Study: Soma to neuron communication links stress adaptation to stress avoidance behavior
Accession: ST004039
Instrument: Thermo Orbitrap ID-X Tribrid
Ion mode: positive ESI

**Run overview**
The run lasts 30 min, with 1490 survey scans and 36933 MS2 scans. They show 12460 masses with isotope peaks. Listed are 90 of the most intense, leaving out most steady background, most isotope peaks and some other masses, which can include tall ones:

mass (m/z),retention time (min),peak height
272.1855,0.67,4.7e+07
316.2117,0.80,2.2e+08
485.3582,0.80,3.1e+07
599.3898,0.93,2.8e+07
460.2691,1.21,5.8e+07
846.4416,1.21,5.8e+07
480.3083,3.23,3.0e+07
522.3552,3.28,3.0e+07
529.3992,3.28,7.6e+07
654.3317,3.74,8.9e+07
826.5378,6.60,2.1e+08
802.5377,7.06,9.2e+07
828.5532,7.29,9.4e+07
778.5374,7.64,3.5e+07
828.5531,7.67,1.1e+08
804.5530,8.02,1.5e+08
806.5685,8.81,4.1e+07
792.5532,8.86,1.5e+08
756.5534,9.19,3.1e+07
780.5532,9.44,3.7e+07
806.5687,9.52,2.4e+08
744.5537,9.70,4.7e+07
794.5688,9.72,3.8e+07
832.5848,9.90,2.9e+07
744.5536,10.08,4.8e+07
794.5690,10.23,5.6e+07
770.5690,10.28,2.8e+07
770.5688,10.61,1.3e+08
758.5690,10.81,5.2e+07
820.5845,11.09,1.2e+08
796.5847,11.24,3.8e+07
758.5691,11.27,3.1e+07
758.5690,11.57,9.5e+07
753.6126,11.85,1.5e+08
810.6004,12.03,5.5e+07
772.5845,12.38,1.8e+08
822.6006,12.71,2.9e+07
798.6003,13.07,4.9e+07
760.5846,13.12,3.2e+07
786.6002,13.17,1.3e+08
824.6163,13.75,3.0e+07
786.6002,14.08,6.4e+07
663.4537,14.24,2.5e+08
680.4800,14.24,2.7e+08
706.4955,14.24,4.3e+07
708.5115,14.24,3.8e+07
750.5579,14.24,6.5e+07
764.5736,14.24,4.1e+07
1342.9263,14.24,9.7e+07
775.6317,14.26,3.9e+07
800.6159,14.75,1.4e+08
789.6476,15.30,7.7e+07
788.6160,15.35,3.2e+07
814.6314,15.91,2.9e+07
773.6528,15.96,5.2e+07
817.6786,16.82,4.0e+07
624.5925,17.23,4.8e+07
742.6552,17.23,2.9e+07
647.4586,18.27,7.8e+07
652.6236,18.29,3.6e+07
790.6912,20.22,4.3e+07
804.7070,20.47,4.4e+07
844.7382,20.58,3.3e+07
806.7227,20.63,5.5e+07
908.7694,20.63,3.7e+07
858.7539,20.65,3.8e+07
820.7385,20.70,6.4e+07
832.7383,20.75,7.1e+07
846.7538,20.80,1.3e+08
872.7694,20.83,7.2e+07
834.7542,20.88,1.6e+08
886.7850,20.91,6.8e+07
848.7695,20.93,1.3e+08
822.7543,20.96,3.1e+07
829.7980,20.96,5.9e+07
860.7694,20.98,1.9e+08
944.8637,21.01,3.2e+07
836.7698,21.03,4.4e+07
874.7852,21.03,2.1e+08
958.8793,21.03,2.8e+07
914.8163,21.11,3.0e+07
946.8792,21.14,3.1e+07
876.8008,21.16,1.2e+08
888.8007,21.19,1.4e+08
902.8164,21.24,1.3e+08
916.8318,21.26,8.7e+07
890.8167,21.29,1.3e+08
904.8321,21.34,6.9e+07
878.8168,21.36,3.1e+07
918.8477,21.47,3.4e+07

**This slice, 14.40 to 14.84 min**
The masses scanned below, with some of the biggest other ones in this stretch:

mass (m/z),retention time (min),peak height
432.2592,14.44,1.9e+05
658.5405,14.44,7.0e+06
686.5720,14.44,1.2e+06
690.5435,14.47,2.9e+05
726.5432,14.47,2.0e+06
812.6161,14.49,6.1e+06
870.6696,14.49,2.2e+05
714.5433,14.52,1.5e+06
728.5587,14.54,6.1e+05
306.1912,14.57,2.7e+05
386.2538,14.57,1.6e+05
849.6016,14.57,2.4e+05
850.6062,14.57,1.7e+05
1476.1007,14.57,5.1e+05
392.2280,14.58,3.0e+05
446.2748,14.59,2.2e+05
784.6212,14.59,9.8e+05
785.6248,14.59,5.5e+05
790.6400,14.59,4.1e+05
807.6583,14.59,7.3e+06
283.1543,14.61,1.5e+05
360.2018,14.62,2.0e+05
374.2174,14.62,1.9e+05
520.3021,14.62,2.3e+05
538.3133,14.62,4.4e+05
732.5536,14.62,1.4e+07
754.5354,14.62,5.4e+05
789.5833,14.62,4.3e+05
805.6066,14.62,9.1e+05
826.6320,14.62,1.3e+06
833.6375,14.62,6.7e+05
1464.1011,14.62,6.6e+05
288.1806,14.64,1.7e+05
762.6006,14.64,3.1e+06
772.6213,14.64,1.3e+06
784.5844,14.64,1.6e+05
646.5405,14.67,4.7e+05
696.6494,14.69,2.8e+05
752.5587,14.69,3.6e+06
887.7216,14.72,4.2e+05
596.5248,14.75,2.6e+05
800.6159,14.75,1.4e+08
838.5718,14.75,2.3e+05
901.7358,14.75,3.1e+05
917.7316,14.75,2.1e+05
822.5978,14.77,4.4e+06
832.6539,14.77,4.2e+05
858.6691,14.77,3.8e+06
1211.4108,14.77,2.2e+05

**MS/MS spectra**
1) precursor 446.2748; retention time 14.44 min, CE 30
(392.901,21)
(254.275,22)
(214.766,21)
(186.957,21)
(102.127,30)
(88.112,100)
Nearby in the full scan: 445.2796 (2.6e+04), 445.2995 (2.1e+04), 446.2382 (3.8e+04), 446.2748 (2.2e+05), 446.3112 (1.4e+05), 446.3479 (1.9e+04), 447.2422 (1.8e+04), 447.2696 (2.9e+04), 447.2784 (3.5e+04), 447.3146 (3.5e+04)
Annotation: Small ions: 102.127 C6H16N+, 88.112 C5H14N+. Ranked ion formulas (unconfirmed): C22H40NO8+, score 0.40.

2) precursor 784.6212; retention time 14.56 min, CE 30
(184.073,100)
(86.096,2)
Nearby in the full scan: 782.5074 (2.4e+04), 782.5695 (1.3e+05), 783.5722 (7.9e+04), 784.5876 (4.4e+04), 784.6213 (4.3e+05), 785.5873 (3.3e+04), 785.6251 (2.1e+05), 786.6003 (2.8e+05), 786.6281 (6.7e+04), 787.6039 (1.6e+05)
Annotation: C45H87NO7P+; most likely C45H86NO7P as [M+H]+. No structure assigned. Likely class: Glycerophospholipids.
Peak formulas, by exact mass: 184.073 C5H15NO4P+

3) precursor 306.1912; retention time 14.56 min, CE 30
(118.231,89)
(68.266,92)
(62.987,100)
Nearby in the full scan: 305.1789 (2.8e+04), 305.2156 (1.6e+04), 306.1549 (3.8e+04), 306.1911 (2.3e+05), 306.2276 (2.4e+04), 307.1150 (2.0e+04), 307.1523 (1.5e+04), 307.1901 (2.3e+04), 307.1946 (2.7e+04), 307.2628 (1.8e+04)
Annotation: Tentative composition C14H28NO6+. A better scan would help confirm this. Much of the strong signal is not assigned to this ion.

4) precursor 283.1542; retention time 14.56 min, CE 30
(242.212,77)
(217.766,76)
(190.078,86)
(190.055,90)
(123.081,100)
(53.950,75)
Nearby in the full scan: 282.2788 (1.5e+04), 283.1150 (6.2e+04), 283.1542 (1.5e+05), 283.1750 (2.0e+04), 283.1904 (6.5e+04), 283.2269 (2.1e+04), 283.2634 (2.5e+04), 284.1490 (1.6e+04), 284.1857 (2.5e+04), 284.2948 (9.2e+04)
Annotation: Tentative composition C15H23O5+. This ion alone may not settle the call. Much of the strong signal is not assigned to this ion. The spectrum may be mixed.

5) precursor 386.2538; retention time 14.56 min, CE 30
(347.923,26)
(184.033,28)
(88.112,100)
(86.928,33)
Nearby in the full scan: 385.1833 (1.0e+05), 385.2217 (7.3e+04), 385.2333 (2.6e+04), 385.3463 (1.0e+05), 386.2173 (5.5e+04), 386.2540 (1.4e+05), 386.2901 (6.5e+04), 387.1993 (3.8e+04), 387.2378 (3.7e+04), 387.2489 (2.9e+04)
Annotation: Tentative composition C20H36NO6+. A better scan would help confirm this. The spectrum may be mixed.
Peak formulas, by exact mass: 88.112 C5H14N+

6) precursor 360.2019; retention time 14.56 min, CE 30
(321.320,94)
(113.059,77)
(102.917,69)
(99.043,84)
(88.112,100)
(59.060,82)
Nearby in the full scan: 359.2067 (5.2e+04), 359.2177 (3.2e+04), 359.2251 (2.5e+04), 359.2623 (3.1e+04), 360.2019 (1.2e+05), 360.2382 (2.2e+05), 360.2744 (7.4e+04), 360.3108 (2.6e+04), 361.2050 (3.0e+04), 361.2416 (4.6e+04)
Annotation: Tentative composition C17H30NO7+. This ion alone may not settle the call. The spectrum may be mixed.
Peak formulas, by exact mass: 88.112 C5H14N+; 99.043 C5H7O2+; 113.059 C6H9O2+

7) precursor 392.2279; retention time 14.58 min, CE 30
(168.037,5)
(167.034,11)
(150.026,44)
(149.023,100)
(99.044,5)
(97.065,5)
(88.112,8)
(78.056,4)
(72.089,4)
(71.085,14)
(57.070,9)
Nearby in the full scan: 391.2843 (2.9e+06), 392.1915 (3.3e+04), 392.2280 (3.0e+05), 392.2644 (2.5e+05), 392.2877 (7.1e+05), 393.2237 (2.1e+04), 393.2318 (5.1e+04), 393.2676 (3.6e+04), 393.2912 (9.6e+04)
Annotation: Tentative composition C18H34NO8+. This spectrum alone may not be enough to confirm it. The spectrum may be mixed.
Peak formulas, by exact mass: 57.070 C4H9+; 71.085 C5H11+; 97.065 C6H9O+; 99.044 C5H7O2+; 149.023 C8H5O3+; 167.034 C8H7O4+

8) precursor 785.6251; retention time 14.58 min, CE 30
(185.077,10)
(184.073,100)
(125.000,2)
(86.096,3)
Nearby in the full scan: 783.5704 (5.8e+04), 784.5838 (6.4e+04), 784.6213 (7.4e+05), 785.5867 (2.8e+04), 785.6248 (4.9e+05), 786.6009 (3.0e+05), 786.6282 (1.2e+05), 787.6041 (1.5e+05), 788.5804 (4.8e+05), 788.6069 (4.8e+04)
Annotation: Tentative composition C45H87NO7P+.

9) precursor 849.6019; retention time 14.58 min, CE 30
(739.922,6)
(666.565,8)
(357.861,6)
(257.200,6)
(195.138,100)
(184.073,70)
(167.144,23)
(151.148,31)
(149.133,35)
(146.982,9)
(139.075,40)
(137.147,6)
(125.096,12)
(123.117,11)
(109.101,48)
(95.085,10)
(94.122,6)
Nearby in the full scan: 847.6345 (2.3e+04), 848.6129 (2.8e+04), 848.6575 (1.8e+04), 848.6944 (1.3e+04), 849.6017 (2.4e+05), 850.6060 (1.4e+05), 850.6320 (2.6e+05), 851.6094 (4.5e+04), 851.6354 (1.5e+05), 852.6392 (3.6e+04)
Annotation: Small ions: 151.148 C11H19+, 149.133 C11H17+, 139.075 C8H11O2+, 123.117 C9H15+, 109.101 C8H13+, 95.085 C7H11+.

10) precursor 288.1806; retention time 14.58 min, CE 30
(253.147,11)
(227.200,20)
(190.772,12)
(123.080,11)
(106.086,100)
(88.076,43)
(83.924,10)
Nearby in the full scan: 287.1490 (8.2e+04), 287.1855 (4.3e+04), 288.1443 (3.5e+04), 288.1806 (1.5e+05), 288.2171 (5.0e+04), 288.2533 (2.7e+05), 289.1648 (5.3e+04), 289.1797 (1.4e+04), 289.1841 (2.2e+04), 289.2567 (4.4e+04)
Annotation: Ion formula C14H26NO5+; adduct and structure open. A better scan would help confirm this. The spectrum may be mixed.
Peak formulas, by exact mass: 88.076 C4H10NO+; 106.086 C4H12NO2+; 123.080 C8H11O+

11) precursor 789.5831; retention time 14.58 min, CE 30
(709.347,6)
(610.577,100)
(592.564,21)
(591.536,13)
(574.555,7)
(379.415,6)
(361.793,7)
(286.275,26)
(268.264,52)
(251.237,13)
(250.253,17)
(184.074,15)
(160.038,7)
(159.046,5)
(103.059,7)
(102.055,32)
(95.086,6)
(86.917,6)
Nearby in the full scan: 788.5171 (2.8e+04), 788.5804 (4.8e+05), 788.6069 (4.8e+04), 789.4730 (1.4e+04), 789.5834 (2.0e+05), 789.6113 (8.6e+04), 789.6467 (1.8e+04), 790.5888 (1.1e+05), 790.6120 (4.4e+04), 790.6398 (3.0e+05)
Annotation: Tentative composition C43H83NO9P+.

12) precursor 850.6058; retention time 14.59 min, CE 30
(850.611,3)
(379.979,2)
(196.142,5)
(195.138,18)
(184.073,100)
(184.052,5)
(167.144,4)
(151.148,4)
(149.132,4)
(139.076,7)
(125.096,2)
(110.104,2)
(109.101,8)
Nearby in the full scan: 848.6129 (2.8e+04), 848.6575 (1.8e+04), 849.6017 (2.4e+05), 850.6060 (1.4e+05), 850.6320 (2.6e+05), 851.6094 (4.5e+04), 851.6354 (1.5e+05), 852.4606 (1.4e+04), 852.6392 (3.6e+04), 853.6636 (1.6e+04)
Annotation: Small ions: 139.076 C8H11O2+, 109.101 C8H13+. The spectrum may be mixed.

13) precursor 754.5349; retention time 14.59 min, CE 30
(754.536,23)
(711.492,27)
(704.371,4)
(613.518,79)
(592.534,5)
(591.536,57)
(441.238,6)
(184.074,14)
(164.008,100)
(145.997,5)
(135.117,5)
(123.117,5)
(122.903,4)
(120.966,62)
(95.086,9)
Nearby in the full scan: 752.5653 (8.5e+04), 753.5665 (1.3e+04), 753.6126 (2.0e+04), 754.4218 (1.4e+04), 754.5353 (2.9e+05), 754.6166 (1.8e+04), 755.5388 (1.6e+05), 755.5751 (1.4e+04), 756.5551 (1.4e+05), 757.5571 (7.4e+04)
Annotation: Ion formula C40H78NNaO8P+; adduct and structure open. Likely class: Glycerophospholipids.
Peak formulas, by exact mass: 95.086 C7H11+; 123.117 C9H15+; 135.117 C10H15+; 145.997 C2H6NNaO3P+; 164.008 C2H8NNaO4P+; 711.492 C38H73NaO8P+ (loss of C2H5N); 754.536 C40H78NNaO8P+ precursor

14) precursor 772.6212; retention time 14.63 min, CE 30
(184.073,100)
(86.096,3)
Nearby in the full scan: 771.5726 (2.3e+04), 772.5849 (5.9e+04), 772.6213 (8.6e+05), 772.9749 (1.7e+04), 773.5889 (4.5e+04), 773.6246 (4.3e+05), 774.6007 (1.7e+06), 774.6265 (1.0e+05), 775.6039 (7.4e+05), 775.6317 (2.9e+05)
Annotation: Lipid PC O-36:2 (C44H86NO7P, [M+H]+); chains and positions are not fixed.
Peak formulas, by exact mass: 184.073 C5H15NO4P+

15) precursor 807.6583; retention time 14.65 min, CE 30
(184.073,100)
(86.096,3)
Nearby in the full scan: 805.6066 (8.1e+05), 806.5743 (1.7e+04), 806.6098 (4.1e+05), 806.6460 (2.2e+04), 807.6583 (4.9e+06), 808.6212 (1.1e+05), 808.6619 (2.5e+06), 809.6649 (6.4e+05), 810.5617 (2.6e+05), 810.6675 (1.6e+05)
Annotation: Ion formula C44H92N2O8P+; adduct and structure open. Likely class: Glycerophospholipids.
Peak formulas, by exact mass: 184.073 C5H15NO4P+

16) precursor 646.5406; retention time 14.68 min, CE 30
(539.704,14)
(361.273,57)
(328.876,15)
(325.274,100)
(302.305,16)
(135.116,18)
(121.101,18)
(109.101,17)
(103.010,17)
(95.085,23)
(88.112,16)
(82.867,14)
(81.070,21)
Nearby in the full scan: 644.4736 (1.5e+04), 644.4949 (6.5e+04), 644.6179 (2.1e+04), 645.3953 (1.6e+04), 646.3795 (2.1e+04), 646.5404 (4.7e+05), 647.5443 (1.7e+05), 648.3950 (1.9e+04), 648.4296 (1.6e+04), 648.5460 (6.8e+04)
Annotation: Ion formula C40H72NO5+; adduct and structure open. Likely class: Glycerolipids.
Peak formulas, by exact mass: 81.070 C6H9+; 95.085 C7H11+; 109.101 C8H13+; 121.101 C9H13+; 135.116 C10H15+; 302.305 C18H40NO2+; 325.274 C20H37O3+; 361.273 C23H37O3+

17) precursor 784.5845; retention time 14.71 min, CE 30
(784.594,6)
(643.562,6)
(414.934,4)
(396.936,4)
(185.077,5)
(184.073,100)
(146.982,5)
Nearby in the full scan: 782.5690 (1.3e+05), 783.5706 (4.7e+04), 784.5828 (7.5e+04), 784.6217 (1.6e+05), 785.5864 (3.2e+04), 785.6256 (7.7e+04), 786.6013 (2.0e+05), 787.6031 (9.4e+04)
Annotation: Ion formula C42H84NNaO8P+; adduct and structure open. Likely class: Glycerophospholipids. This ion alone may not settle the call.
Peak formulas, by exact mass: 146.982 C2H5NaO4P+; 643.562 C40H76NaO4+

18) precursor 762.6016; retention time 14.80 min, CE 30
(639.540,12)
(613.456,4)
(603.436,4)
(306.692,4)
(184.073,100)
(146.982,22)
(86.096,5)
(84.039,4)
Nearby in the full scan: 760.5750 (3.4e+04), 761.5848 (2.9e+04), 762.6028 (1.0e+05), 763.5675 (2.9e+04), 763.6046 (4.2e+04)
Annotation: Lipid PC 34:0 (C42H84NO8P, [M+H]+); chains and positions are not fixed.
Peak formulas, by exact mass: 86.096 C5H12N+; 184.073 C5H15NO4P+; 603.436 C33H64O7P+

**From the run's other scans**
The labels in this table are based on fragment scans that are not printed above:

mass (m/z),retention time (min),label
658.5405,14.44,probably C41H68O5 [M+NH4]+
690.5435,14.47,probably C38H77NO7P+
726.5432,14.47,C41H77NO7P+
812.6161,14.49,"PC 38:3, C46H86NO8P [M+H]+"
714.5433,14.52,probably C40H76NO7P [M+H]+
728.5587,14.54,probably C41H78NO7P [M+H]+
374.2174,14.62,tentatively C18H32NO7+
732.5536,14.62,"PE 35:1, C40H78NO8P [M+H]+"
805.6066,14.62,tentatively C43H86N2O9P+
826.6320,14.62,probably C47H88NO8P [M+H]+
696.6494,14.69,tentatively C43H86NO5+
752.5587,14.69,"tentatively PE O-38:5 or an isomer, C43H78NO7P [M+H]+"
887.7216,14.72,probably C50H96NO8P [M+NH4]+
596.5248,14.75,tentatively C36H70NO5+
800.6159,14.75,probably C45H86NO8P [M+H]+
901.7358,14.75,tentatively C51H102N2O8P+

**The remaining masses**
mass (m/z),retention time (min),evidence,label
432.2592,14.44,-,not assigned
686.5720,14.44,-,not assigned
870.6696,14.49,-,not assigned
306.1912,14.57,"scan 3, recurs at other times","tentatively C14H28NO6+ (the spectrum may be mixed) (perhaps background, or a peak's tail)"
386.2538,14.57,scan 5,tentatively C20H36NO6+ (the spectrum may be mixed)
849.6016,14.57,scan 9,not assigned
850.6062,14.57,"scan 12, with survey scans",probably an isotope peak of 849.6016
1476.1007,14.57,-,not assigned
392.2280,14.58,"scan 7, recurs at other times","tentatively C18H34NO8+ (the spectrum may be mixed) (perhaps background, or a peak's tail)"
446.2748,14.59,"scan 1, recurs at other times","not assigned (perhaps background, or a peak's tail)"
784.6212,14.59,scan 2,probably C45H86NO7P [M+H]+
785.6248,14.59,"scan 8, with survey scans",probably an isotope peak of 784.6212
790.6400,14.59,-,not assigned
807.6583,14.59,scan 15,C44H92N2O8P+
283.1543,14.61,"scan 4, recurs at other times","tentatively C15H23O5+ (the spectrum may be mixed) (perhaps background, or a peak's tail)"
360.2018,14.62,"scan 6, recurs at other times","tentatively C17H30NO7+ (the spectrum may be mixed) (perhaps background, or a peak's tail)"
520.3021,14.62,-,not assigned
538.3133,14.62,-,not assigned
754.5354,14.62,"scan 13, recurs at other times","C40H78NNaO8P+ (perhaps background, or a peak's tail)"
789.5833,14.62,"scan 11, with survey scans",probably an isotope peak of 788.5801
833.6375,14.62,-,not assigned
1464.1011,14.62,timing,probably [2M+H]+ of the molecule that gives 732.5536 (PE 35:1)
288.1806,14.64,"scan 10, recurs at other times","probably C14H26NO5+ (the spectrum may be mixed) (perhaps background, or a peak's tail)"
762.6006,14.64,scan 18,"PC 34:0, C42H84NO8P [M+H]+"
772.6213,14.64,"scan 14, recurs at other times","PC O-36:2, C44H86NO7P [M+H]+ (perhaps background, or a peak's tail)"
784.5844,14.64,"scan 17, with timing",probably [M+Na]+ of the molecule that gives 762.6006 (PC 34:0)
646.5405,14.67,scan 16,C40H72NO5+
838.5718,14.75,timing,probably [M+K]+ of the molecule that gives 800.6159 (C45H86NO8P)
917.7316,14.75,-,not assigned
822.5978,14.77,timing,probably [M+Na]+ of the molecule that gives 800.6159 (C45H86NO8P)
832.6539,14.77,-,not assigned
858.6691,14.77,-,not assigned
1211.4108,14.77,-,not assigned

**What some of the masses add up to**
- At 14.62 min, 2 masses probably come from one molecule, PE 35:1 (C40H78NO8P): 732.5536 [M+H]+ and 1464.1011 [2M+H]+.
- At 14.64 min, 2 masses probably come from one molecule, PC 34:0 (C42H84NO8P): 762.6006 [M+H]+ and 784.5844 [M+Na]+.
- At 14.75 min, 3 masses probably come from one molecule, C45H86NO8P: 800.6159 [M+H]+, 822.5978 [M+Na]+ and 838.5718 [M+K]+.